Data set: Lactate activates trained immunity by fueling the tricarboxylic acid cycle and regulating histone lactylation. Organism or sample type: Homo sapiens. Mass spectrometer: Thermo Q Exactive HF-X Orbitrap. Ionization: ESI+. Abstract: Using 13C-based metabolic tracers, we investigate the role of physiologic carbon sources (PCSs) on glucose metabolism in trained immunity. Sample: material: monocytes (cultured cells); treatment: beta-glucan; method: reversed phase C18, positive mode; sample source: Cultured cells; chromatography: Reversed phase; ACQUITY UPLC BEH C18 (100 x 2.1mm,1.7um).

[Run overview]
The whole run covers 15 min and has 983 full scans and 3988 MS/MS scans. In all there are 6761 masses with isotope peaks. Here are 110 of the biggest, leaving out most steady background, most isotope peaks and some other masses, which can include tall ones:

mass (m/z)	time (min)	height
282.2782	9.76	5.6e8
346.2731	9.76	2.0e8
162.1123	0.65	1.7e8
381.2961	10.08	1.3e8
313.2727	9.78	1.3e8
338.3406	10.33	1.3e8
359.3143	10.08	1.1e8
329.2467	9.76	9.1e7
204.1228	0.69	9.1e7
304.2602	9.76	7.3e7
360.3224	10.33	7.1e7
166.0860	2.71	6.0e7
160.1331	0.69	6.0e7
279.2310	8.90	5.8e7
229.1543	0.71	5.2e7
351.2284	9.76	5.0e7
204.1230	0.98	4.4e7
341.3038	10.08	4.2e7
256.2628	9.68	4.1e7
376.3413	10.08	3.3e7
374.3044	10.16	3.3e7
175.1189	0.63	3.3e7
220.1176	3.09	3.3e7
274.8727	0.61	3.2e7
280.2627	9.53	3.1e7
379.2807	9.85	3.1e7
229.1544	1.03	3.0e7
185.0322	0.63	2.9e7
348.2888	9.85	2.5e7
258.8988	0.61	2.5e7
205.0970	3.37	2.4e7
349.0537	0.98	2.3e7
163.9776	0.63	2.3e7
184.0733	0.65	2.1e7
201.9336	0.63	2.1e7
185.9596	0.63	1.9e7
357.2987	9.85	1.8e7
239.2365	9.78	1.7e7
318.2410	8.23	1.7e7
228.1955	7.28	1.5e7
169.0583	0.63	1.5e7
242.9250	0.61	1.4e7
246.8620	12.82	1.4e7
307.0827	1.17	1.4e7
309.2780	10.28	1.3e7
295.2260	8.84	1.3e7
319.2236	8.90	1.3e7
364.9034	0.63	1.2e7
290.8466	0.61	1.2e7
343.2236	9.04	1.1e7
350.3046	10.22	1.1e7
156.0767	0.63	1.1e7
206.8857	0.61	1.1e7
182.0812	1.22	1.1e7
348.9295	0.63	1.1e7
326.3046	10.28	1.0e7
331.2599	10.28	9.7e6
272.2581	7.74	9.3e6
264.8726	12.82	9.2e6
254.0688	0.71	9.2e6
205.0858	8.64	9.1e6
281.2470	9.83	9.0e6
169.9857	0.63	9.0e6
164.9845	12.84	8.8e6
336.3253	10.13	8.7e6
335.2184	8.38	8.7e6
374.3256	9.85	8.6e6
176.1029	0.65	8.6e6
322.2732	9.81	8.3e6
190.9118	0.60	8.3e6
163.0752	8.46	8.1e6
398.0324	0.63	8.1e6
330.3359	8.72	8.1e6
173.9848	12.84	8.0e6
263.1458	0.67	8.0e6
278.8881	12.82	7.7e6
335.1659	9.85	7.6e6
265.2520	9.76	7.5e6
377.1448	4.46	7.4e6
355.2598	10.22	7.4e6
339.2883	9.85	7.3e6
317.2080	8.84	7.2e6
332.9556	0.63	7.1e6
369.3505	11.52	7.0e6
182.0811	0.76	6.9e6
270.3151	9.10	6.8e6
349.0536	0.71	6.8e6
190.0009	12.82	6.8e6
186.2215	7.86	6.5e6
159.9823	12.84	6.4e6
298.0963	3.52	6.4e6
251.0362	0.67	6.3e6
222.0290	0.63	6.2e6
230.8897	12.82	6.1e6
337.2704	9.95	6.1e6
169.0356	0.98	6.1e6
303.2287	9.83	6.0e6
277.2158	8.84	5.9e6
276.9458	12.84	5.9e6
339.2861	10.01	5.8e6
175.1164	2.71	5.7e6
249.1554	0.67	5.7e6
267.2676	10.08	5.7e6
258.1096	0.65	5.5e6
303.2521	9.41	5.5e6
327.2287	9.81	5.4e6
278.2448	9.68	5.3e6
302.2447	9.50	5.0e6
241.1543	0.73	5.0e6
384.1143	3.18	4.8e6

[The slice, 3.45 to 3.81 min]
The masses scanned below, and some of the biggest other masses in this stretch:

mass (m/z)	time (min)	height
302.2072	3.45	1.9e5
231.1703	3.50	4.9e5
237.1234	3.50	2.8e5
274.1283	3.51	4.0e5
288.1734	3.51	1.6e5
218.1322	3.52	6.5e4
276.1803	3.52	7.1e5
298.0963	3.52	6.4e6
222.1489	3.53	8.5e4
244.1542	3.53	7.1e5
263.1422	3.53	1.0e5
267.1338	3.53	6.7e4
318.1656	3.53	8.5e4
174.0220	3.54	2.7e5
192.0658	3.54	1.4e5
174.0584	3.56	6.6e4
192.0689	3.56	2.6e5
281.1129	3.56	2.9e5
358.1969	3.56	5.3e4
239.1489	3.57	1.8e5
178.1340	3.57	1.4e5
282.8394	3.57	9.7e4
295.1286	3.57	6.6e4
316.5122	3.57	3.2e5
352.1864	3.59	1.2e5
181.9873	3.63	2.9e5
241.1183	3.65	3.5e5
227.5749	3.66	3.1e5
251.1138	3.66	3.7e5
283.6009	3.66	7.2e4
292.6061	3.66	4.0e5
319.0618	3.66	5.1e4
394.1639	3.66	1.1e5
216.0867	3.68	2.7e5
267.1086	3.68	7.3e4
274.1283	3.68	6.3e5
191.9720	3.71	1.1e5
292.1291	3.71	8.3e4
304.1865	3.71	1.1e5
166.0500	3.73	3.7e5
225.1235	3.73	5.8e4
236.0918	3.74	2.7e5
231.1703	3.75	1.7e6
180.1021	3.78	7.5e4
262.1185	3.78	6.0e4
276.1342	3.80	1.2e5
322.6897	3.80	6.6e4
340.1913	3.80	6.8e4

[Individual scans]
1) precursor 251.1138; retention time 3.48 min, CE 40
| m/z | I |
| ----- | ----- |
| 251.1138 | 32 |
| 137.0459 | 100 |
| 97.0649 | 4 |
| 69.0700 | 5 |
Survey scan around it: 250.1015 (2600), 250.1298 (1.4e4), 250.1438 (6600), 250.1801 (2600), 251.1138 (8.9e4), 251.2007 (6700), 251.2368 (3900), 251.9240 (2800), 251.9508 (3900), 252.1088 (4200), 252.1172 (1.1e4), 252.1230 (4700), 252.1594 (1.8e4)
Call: Likely formula C11H14N4O3 ([M+H]+, ion C11H15N4O3+). A better scan would help confirm this. Estimated probability 0.89.
Fragment ions: 69.0700: C5H9+ (loss of C6H6N4O3); 97.0649: C6H9O+ (loss of C5H6N4O2); 137.0459: C5H5N4O+ (loss of C6H10O2); 251.1138: precursor
Possible structures for C11H14N4O3 [M+H]+ (probability): 0.15 O=C(O)CCCCCn1cnc2c(=O)[nH]cnc21 (in silico); 0.05 Aristeromycin M, CC1CC(n2cnc3c(=O)[nH]cnc32)C(O)C1O; 0.80 something else

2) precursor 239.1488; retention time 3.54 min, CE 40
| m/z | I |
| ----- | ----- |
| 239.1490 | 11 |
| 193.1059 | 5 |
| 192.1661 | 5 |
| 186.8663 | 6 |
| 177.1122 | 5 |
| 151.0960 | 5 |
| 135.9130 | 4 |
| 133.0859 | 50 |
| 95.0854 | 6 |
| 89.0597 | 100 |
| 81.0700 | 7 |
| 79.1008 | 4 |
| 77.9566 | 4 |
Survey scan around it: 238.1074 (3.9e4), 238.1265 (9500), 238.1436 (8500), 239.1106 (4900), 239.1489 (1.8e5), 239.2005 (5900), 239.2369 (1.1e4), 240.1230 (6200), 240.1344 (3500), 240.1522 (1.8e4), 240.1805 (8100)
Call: Likely pentaethylene glycol, OCCOCCOCCOCCOCCO or a close isomer (C10H22O6, [M+H]+). Estimated probability 0.82. Class: Organooxygen compounds.
Fragment ions: 81.0700: C6H9+; 89.0597: C4H9O2+ (loss of C6H14O4); 95.0854: C7H11+; 133.0859: C6H13O3+ (loss of C4H10O3); 151.0960: C6H15O4+ (loss of C4H8O2); 177.1122: C8H17O4+ (loss of C2H6O2); 239.1490: precursor
Possible structures for C10H22O6 [M+H]+ (probability): 0.44 pentaethylene glycol, OCCOCCOCCOCCOCCO; 0.56 something else

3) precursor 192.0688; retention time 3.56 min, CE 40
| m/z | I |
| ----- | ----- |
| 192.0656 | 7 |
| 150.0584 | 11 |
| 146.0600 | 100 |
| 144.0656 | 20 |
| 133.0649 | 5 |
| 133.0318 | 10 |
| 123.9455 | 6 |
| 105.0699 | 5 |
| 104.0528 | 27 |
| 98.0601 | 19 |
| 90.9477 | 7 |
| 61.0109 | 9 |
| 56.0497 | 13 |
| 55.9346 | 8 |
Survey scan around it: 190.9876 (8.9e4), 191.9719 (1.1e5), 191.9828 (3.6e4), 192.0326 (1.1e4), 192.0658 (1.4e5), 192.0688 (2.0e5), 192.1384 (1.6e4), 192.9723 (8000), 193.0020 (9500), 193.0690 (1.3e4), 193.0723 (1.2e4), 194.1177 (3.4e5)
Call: Tentative composition C7H14NO3S+. The call may need more than this one scan. The spectrum may be mixed.

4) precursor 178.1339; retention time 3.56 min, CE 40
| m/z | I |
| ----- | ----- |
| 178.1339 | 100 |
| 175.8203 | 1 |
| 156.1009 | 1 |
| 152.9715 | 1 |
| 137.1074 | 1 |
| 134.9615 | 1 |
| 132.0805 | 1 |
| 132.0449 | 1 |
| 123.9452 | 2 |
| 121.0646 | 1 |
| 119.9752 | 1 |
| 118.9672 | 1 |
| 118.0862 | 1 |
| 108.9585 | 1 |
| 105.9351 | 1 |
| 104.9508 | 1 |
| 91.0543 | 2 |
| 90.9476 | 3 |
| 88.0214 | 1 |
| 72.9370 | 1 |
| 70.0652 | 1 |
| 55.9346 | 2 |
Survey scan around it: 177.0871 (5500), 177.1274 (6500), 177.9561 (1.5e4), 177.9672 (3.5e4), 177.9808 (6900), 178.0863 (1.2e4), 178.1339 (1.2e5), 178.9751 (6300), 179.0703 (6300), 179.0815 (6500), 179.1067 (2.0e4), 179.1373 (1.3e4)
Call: By mass alone: 137.1074 C8H13N2+, 132.0805 C9H10N+, 91.0543 C7H7+, 70.0652 C4H8N+.

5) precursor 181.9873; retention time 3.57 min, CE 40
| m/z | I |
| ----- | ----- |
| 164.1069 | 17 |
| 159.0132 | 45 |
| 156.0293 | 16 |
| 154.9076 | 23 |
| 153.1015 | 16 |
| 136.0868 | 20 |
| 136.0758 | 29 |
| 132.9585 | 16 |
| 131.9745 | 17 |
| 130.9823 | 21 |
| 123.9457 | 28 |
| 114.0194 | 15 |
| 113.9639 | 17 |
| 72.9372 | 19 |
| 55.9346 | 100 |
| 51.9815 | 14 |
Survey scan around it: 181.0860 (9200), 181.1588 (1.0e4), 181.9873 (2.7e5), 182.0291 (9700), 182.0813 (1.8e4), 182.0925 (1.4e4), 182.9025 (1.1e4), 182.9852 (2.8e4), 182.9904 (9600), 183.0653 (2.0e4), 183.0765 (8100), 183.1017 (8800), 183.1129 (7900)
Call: Reads as inorganic or metal-containing ion. Estimated probability 0.80.

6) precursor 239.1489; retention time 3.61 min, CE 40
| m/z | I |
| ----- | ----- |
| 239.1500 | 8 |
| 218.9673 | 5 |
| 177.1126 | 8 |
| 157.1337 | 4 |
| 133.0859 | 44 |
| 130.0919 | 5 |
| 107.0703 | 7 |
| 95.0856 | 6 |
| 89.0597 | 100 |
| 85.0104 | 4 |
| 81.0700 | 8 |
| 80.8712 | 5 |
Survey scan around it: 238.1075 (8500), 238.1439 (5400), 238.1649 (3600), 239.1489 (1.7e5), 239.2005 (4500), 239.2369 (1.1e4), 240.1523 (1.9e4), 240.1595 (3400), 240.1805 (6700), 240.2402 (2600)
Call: Likely pentaethylene glycol, OCCOCCOCCOCCOCCO or a close isomer (C10H22O6, [M+H]+). Estimated probability 0.82. Class: Organooxygen compounds.
Fragment ions: 81.0700: C6H9+; 89.0597: C4H9O2+ (loss of C6H14O4); 95.0856: C7H11+; 107.0703: C4H11O3+ (loss of C6H12O3); 133.0859: C6H13O3+ (loss of C4H10O3); 177.1126: C8H17O4+ (loss of C2H6O2); 239.1500: precursor
Possible structures for C10H22O6 [M+H]+ (probability): 0.44 pentaethylene glycol, OCCOCCOCCOCCOCCO; 0.56 something else

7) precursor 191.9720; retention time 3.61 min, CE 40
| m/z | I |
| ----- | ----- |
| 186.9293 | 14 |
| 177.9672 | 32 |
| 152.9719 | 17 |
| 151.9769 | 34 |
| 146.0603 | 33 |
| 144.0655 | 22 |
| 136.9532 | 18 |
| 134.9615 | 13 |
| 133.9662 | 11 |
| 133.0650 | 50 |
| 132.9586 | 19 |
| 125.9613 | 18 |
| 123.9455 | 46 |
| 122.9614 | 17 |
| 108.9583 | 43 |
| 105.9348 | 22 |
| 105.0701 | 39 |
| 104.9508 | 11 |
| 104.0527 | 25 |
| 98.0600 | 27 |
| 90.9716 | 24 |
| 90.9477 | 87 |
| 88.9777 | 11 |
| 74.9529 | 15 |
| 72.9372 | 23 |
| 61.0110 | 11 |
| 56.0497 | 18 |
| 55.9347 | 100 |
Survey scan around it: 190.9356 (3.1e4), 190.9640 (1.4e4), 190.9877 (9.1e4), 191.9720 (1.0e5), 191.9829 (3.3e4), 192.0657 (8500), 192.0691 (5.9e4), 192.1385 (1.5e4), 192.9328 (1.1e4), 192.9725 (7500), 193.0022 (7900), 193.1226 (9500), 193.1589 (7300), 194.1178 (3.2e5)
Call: Reads as inorganic or metal-containing ion. Estimated probability 0.80. The spectrum may be mixed.

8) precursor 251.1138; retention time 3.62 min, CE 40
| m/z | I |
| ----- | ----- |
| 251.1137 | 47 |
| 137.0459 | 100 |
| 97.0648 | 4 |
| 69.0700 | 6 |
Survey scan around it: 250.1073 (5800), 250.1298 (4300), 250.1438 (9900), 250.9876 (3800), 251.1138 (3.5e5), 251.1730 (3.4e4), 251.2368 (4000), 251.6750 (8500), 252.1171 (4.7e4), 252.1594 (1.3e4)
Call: Likely formula C11H14N4O3 ([M+H]+, ion C11H15N4O3+). A better scan would help confirm this. Estimated probability 0.89.
Fragment ions: 69.0700: C5H9+ (loss of C6H6N4O3); 97.0648: C6H9O+ (loss of C5H6N4O2); 137.0459: C5H5N4O+ (loss of C6H10O2); 251.1137: precursor
Possible structures for C11H14N4O3 [M+H]+ (probability): 0.15 O=C(O)CCCCCn1cnc2c(=O)[nH]cnc21 (in silico); 0.05 Aristeromycin M, CC1CC(n2cnc3c(=O)[nH]cnc32)C(O)C1O; 0.80 something else

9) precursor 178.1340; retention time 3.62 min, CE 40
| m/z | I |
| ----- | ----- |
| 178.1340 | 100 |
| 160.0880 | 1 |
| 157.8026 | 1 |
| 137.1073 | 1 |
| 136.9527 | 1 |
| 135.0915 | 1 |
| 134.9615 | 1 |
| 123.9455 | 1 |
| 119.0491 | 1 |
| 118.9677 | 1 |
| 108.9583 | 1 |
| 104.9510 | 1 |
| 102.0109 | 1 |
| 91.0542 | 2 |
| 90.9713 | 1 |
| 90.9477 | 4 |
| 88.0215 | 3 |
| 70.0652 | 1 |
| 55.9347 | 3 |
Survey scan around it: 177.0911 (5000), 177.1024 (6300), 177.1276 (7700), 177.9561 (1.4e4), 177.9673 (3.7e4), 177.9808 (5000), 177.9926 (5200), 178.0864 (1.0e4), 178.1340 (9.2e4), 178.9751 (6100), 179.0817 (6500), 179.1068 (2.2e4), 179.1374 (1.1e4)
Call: Tentative composition C10H16N3+. The call may need more than this one scan.

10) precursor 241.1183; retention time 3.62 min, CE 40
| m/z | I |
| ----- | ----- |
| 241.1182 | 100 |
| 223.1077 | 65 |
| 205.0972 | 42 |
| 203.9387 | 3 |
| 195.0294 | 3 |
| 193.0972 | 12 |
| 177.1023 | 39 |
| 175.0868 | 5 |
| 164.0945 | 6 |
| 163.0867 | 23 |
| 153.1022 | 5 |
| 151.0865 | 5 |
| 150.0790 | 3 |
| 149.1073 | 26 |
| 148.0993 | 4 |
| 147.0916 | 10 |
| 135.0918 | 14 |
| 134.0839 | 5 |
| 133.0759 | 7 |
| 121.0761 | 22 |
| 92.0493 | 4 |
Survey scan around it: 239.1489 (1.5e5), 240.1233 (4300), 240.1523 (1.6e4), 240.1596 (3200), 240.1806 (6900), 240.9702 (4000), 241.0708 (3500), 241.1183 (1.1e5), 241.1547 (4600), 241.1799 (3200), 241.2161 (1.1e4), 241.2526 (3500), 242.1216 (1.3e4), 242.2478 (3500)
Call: Likely formula C11H16N2O4 ([M+H]+, ion C11H17N2O4+). Estimated probability 0.77. Class: Diazines.
Fragment ions: 92.0493: C6H6N+ (loss of C5H11NO4); 121.0761: C7H9N2+ (loss of C4H8O4); 133.0759: C8H9N2+ (loss of C3H8O4); 135.0918: C8H11N2+ (loss of C3H6O4); 147.0916: C9H11N2+ (loss of C2H6O4); 149.1073: C9H13N2+ (loss of C2H4O4); 151.0865: C8H11N2O+ (loss of C3H6O3); 153.1022: C8H13N2O+ (loss of C3H4O3); 163.0867: C9H11N2O+ (loss of C2H6O3); 175.0868: C10H11N2O+; 177.1023: C10H13N2O+ (loss of CH2O2 + H2O); 193.0972: C10H13N2O2+ (loss of CH4O2); 205.0972: C11H13N2O2+ (loss of 2 H2O); 223.1077: C11H15N2O3+ (loss of H2O); 241.1182: precursor
Possible structures for C11H16N2O4 [M+H]+ (probability): 0.08 1-[5-[(E)-prop-1-enyl]pyrazin-2-yl]butane-1,2,3,4-tetrol, CC=Cc1cnc(C(O)C(O)C(O)CO)cn1; 0.05 3-[3,6-bis(2-hydroxyethyl)pyrazin-2-yl]propanoic acid, O=C(O)CCc1nc(CCO)cnc1CCO; 0.87 something else

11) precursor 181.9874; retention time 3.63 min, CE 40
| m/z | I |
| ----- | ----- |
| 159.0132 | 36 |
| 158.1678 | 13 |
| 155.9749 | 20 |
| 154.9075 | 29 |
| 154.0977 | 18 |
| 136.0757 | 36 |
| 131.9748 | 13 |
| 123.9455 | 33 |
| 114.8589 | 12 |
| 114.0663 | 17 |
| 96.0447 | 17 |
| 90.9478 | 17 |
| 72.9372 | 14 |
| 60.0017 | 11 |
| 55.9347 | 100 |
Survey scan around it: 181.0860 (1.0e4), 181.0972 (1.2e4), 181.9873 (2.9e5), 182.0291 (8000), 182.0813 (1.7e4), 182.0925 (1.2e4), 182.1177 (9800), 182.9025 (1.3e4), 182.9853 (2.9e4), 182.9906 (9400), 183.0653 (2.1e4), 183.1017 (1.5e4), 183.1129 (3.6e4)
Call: Reads as inorganic or metal-containing ion. Estimated probability 0.80.

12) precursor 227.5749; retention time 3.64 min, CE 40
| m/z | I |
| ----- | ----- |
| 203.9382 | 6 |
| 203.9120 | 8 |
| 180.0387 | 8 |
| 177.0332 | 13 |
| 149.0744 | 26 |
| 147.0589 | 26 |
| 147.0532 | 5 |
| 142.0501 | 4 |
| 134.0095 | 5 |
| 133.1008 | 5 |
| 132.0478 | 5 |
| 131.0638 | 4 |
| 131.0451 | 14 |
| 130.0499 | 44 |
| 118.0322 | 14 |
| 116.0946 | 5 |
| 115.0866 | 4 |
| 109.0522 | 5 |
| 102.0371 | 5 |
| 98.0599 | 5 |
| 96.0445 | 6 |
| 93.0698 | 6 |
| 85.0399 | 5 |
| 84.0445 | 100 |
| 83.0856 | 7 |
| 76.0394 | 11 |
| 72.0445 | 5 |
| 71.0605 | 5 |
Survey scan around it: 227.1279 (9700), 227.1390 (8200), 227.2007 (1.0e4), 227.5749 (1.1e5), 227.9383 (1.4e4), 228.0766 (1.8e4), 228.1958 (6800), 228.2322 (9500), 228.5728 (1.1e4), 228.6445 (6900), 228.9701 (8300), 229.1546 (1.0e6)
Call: Unassigned. The spectrum may be mixed.

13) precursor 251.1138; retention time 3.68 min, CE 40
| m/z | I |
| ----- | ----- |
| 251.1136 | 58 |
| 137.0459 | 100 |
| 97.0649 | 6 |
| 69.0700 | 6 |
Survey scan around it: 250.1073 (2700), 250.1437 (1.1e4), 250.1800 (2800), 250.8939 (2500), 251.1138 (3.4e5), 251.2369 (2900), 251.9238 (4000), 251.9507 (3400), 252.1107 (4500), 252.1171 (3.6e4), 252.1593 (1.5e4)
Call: Likely formula C11H14N4O3 ([M+H]+, ion C11H15N4O3+). Estimated probability 0.94.
Fragment ions: 69.0700: C5H9+ (loss of C6H6N4O3); 97.0649: C6H9O+ (loss of C5H6N4O2); 137.0459: C5H5N4O+ (loss of C6H10O2); 251.1136: precursor
Possible structures for C11H14N4O3 [M+H]+ (probability): 0.18 O=C(O)CCCCCn1cnc2c(=O)[nH]cnc21 (in silico); 0.06 Aristeromycin M, CC1CC(n2cnc3c(=O)[nH]cnc32)C(O)C1O; 0.76 something else

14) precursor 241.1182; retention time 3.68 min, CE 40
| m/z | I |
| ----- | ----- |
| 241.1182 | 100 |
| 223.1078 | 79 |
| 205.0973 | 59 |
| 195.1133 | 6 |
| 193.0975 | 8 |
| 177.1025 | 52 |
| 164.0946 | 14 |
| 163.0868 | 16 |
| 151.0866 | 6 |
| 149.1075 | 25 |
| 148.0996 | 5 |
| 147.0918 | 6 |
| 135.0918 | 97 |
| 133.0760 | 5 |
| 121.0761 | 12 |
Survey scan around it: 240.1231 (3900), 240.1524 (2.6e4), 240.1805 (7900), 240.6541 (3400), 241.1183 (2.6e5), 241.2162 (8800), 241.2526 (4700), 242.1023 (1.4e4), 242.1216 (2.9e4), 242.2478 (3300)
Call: Likely formula C11H16N2O4 ([M+H]+, ion C11H17N2O4+). Estimated probability 0.77. Class: Diazines.
Fragment ions: 121.0761: C7H9N2+ (loss of C4H8O4); 133.0760: C8H9N2+ (loss of C3H8O4); 135.0918: C8H11N2+ (loss of C3H6O4); 147.0918: C9H11N2+ (loss of C2H6O4); 149.1075: C9H13N2+ (loss of C2H4O4); 151.0866: C8H11N2O+ (loss of C3H6O3); 163.0868: C9H11N2O+ (loss of C2H6O3); 164.0946: C9H12N2O+•; 177.1025: C10H13N2O+ (loss of CH2O2 + H2O); 193.0975: C10H13N2O2+ (loss of CH4O2); 195.1133: C10H15N2O2+ (loss of CH2O2); 205.0973: C11H13N2O2+ (loss of 2 H2O); 223.1078: C11H15N2O3+ (loss of H2O); 241.1182: precursor
Possible structures for C11H16N2O4 [M+H]+ (probability): 0.08 1-[5-[(E)-prop-1-enyl]pyrazin-2-yl]butane-1,2,3,4-tetrol, CC=Cc1cnc(C(O)C(O)C(O)CO)cn1; 0.05 3-[3,6-bis(2-hydroxyethyl)pyrazin-2-yl]propanoic acid, O=C(O)CCc1nc(CCO)cnc1CCO; 0.87 something else

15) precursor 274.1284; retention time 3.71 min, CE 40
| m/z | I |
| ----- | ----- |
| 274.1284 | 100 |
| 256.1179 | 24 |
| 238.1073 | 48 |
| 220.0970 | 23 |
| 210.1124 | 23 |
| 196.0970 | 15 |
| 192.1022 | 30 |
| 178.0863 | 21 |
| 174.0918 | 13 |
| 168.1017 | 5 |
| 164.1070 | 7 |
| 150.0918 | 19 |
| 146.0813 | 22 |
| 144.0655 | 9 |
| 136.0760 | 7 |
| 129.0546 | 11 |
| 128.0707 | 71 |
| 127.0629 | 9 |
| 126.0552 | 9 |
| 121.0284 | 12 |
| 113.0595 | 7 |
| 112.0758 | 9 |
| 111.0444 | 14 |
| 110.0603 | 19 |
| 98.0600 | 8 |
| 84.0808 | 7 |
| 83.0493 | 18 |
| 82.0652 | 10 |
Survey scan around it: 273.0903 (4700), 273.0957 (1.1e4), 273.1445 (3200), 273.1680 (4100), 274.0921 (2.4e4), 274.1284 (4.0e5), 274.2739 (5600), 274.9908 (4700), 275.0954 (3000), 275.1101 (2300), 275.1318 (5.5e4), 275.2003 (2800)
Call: Likely formula C12H19NO6 ([M+H]+, ion C12H20NO6+). Estimated probability 0.77.
Fragment ions: 82.0652: C5H8N+ (loss of C7H12O6); 83.0493: C5H7O+ (loss of C7H13NO5); 84.0808: C5H10N+ (loss of C7H10O6); 98.0600: C5H8NO+ (loss of C7H12O5); 110.0603: C6H8NO+ (loss of C6H12O5); 111.0444: C6H7O2+ (loss of C6H13NO4); 112.0758: C6H10NO+ (loss of C6H10O5); 113.0595: C6H9O2+ (loss of C6H11NO4); 121.0284: C7H5O2+; 126.0552: C6H8NO2+ (loss of C6H12O4); 128.0707: C6H10NO2+ (loss of C6H10O4); 129.0546: C6H9O3+ (loss of C6H11NO3); 136.0760: C8H10NO+ (loss of C4H10O5); 144.0655: C6H10NO3+ (loss of C6H10O3); 146.0813: C6H12NO3+ (loss of C6H8O3); 150.0918: C9H12NO+ (loss of C3H8O5); 164.1070: C10H14NO+ (loss of C2H6O5); 168.1017: C9H14NO2+ (loss of C3H6O4); 174.0918: C11H12NO+; 178.0863: C10H12NO2+; 192.1022: C11H14NO2+; 196.0970: C10H14NO3+ (loss of C2H6O3); 210.1124: C11H16NO3+ (loss of CH2O2 + H2O); 220.0970: C12H14NO3+ (loss of 3 H2O); 238.1073: C12H16NO4+ (loss of 2 H2O); 256.1179: C12H18NO5+ (loss of H2O); 274.1284: precursor

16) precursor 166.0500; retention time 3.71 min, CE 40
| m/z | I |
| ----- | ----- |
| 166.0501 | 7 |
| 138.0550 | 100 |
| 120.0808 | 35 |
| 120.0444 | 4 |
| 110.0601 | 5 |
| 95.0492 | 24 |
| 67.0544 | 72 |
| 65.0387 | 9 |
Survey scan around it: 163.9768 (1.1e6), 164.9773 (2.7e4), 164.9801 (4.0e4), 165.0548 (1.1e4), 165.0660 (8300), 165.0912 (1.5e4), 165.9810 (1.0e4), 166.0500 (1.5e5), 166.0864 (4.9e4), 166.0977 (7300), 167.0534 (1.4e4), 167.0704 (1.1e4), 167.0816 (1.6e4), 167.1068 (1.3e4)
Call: Ion formula C8H8NO3+; adduct and structure open. Estimated probability 0.99.
Fragment ions: 65.0387: C5H5+ (loss of C3H3NO3); 67.0544: C5H7+ (loss of C3HNO3); 95.0492: C6H7O+ (loss of C2HNO2); 110.0601: C6H8NO+ (loss of C2O2); 120.0444: C7H6NO+ (loss of CH2O2); 138.0550: C7H8NO2+ (loss of CO); 166.0501: precursor

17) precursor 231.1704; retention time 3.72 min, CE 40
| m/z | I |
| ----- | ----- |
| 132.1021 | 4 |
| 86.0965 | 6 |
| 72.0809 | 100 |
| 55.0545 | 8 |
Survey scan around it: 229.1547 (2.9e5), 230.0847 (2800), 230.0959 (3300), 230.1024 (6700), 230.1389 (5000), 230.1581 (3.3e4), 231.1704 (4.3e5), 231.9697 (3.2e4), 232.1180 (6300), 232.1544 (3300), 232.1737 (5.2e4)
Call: Likely formula C11H22N2O3 ([M+H]+, ion C11H23N2O3+). Estimated probability 1.00. Class: Carboxylic acids and derivatives.
Fragment ions: 55.0545: C4H7+ (loss of C7H16N2O3); 72.0809: C4H10N+ (loss of C7H13NO3); 86.0965: C5H12N+ (loss of C6H11NO3); 132.1021: C6H14NO2+ (loss of C5H9NO)
Possible structures for C11H22N2O3 [M+H]+ (probability): 0.08 Valylleucine, CC(C)CC(NC(=O)C(N)C(C)C)C(=O)O; 0.05 ValylIsoleucine, CCC(C)C(NC(=O)C(N)C(C)C)C(=O)O; 0.87 something else

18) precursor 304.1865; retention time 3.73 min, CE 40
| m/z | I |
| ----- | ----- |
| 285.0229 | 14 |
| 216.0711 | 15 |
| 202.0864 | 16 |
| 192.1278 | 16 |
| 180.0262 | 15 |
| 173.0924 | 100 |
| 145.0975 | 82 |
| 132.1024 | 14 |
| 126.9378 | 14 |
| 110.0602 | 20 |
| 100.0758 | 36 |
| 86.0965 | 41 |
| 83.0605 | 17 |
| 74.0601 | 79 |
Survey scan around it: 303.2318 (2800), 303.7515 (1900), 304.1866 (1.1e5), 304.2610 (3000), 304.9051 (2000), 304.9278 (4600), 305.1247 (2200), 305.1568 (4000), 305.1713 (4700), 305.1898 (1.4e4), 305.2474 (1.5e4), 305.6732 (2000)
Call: Likely formula C13H25N3O5 ([M+H]+, ion C13H26N3O5+). Estimated probability 0.95. Class: Polypeptides.
Fragment ions: 74.0601: C3H8NO+; 83.0605: C4H7N2+; 86.0965: C5H12N+; 100.0758: C5H10NO+; 110.0602: C6H8NO+ (loss of C7H18N2O4); 132.1024: C6H14NO2+ (loss of C7H12N2O3); 145.0975: C6H13N2O2+ (loss of C7H13NO3); 173.0924: C7H13N2O3+ (loss of C6H13NO2)
Possible structures for C13H25N3O5 [M+H]+ (probability): 0.10 Ala-Thr-Leu, CC(C)CC(NC(=O)C(NC(=O)C(C)N)C(C)O)C(=O)O; 0.06 Thr-Ala-Leu, CC(C)CC(NC(=O)C(C)NC(=O)C(N)C(C)O)C(=O)O; 0.04 Ala-Thr-Ile, CCC(C)C(NC(=O)C(NC(=O)C(C)N)C(C)O)C(=O)O; 0.80 something else

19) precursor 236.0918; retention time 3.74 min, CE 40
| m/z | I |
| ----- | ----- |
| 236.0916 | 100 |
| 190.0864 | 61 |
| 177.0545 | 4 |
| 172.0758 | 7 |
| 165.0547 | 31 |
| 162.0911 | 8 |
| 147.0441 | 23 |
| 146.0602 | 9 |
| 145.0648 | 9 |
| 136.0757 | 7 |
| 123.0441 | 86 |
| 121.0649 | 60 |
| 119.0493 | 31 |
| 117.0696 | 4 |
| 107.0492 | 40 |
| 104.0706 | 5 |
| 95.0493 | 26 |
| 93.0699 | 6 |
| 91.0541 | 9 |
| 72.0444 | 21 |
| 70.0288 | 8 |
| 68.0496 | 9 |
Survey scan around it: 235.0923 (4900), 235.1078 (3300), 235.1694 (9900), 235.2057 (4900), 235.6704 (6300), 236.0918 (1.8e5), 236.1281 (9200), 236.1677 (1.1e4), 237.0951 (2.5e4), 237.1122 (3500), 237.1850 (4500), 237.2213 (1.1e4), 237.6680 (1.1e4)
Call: Tentative composition C12H14NO4+. Estimated probability 0.76. Class: Carboxylic acids and derivatives.
Fragment ions: 68.0496: C4H6N+ (loss of C8H8O4); 70.0288: C3H4NO+ (loss of C9H10O3); 72.0444: C3H6NO+ (loss of C9H8O3); 91.0541: C7H7+ (loss of C5H7NO4); 93.0699: C7H9+ (loss of C5H5NO4); 95.0493: C6H7O+ (loss of C6H7NO3); 104.0706: C4H10NO2+ (loss of C8H4O2); 107.0492: C7H7O+ (loss of C5H7NO3); 117.0696: C9H9+ (loss of C3H5NO4); 119.0493: C8H7O+ (loss of C4H7NO3); 121.0649: C8H9O+ (loss of C4H5NO3); 123.0441: C7H7O2+ (loss of C5H7NO2); 136.0757: C8H10NO+ (loss of C4H4O3); 145.0648: C10H9O+ (loss of C2H5NO3); 146.0602: C9H8NO+ (loss of C3H6O3); 147.0441: C9H7O2+ (loss of C3H7NO2); 162.0911: C10H12NO+ (loss of C2H2O3); 165.0547: C9H9O3+ (loss of C3H5NO); 172.0758: C11H10NO+ (loss of CH2O2 + H2O); 177.0545: C10H9O3+ (loss of C2H5NO); 190.0864: C11H12NO2+ (loss of CH2O2); 236.0916: precursor
Possible structures for C12H13NO4 [M+H]+ (probability): 0.13 O=CC=CNC(Cc1ccc(O)cc1)C(=O)O (in silico); 0.07 3-(4-hydroxyphenyl)-2-(prop-2-enoylamino)propanoic acid, C=CC(=O)NC(Cc1ccc(O)cc1)C(=O)O; 0.80 something else

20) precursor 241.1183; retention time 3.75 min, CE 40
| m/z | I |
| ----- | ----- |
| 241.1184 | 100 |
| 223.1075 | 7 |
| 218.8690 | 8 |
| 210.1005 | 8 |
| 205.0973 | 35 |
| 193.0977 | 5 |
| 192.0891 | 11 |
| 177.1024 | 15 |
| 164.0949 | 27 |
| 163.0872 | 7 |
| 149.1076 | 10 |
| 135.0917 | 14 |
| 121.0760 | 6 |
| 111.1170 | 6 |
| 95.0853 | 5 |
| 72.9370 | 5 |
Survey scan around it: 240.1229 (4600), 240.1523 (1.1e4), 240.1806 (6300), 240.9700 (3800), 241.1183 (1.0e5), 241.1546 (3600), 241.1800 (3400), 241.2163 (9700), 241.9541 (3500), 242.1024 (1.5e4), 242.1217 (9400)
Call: Likely formula C11H16N2O4 ([M+H]+, ion C11H17N2O4+). Estimated probability 0.74. Class: Diazines.
Fragment ions: 95.0853: C7H11+ (loss of C4H6N2O4); 111.1170: C8H15+ (loss of C3H2N2O4); 121.0760: C7H9N2+ (loss of C4H8O4); 135.0917: C8H11N2+ (loss of C3H6O4); 149.1076: C9H13N2+ (loss of C2H4O4); 163.0872: C9H11N2O+ (loss of C2H6O3); 164.0949: C9H12N2O+•; 177.1024: C10H13N2O+ (loss of CH2O2 + H2O); 192.0891: C10H12N2O2+•; 193.0977: C10H13N2O2+ (loss of CH4O2); 205.0973: C11H13N2O2+ (loss of 2 H2O); 210.1005: C10H14N2O3+•; 223.1075: C11H15N2O3+ (loss of H2O); 241.1184: precursor
Possible structures for C11H16N2O4 [M+H]+ (probability): 0.08 1-[5-[(E)-prop-1-enyl]pyrazin-2-yl]butane-1,2,3,4-tetrol, CC=Cc1cnc(C(O)C(O)C(O)CO)cn1; 0.05 3-[3,6-bis(2-hydroxyethyl)pyrazin-2-yl]propanoic acid, O=C(O)CCc1nc(CCO)cnc1CCO; 0.87 something else

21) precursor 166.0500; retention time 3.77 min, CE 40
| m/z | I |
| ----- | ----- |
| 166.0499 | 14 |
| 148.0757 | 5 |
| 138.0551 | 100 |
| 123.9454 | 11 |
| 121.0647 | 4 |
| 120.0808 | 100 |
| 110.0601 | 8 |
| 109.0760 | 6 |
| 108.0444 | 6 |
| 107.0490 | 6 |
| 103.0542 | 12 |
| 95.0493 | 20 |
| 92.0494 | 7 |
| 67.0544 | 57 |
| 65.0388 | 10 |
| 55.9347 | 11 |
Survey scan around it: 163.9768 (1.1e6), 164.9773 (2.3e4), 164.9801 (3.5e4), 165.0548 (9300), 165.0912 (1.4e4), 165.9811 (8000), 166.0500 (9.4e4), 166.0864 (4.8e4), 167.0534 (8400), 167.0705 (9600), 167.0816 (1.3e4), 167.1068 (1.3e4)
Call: Ion formula C8H8NO3+; adduct and structure open. Estimated probability 0.99.
Fragment ions: 65.0388: C5H5+ (loss of C3H3NO3); 67.0544: C5H7+ (loss of C3HNO3); 92.0494: C6H6N+ (loss of C2H2O3); 95.0493: C6H7O+ (loss of C2HNO2); 107.0490: C7H7O+ (loss of CHNO2); 108.0444: C6H6NO+ (loss of C2H2O2); 110.0601: C6H8NO+ (loss of C2O2); 138.0551: C7H8NO2+ (loss of CO); 166.0499: precursor

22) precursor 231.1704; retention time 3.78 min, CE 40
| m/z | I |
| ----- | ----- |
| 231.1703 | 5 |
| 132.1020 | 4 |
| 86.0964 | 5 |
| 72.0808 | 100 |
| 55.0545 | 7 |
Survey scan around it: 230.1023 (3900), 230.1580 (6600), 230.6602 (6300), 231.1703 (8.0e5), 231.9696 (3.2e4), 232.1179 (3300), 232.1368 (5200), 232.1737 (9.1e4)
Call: Likely formula C11H22N2O3 ([M+H]+, ion C11H23N2O3+). Estimated probability 1.00. Class: Carboxylic acids and derivatives.
Fragment ions: 55.0545: C4H7+ (loss of C7H16N2O3); 72.0808: C4H10N+ (loss of C7H13NO3); 86.0964: C5H12N+ (loss of C6H11NO3); 132.1020: C6H14NO2+ (loss of C5H9NO); 231.1703: precursor
Possible structures for C11H22N2O3 [M+H]+ (probability): 0.08 Valylleucine, CC(C)CC(NC(=O)C(N)C(C)C)C(=O)O; 0.05 ValylIsoleucine, CCC(C)C(NC(=O)C(N)C(C)C)C(=O)O; 0.87 something else

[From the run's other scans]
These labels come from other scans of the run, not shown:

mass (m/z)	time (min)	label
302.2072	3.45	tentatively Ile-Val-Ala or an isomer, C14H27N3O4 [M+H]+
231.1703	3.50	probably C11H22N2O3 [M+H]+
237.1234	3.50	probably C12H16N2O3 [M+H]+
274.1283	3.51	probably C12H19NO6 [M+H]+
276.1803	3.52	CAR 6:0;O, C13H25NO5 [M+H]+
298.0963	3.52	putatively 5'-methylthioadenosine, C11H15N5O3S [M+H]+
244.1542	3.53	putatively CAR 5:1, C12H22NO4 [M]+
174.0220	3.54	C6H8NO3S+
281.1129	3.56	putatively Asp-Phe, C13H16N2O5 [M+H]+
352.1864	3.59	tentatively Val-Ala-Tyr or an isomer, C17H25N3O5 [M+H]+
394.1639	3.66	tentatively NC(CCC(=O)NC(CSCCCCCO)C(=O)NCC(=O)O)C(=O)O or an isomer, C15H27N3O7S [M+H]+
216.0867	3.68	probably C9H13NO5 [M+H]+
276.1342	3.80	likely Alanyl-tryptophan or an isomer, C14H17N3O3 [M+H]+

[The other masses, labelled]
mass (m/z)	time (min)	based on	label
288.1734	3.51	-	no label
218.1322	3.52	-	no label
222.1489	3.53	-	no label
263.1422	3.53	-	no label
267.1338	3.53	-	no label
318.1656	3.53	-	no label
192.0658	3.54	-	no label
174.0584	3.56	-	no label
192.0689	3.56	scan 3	tentatively C7H14NO3S+ (the spectrum may be mixed)
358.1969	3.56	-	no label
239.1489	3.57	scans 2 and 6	likely pentaethylene glycol or an isomer, C10H22O6 [M+H]+, usually a lab contaminant
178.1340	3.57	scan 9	tentatively C10H16N3+
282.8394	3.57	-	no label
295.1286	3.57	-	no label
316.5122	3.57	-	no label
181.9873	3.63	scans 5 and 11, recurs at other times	probably an inorganic or metal-containing ion (perhaps background, or a peak's tail)
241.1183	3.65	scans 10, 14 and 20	probably C11H16N2O4 [M+H]+
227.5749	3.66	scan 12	no label
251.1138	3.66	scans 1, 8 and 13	probably C11H14N4O3 [M+H]+
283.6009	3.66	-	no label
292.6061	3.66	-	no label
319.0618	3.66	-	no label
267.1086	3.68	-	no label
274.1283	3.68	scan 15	probably C12H19NO6 [M+H]+
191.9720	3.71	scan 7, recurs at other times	probably an inorganic or metal-containing ion (perhaps background, or a peak's tail)
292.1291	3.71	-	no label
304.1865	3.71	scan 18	probably C13H25N3O5 [M+H]+
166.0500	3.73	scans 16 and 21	C8H8NO3+
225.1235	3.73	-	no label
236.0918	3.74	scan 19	tentatively C12H14NO4+
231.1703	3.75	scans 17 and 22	probably C11H22N2O3 [M+H]+
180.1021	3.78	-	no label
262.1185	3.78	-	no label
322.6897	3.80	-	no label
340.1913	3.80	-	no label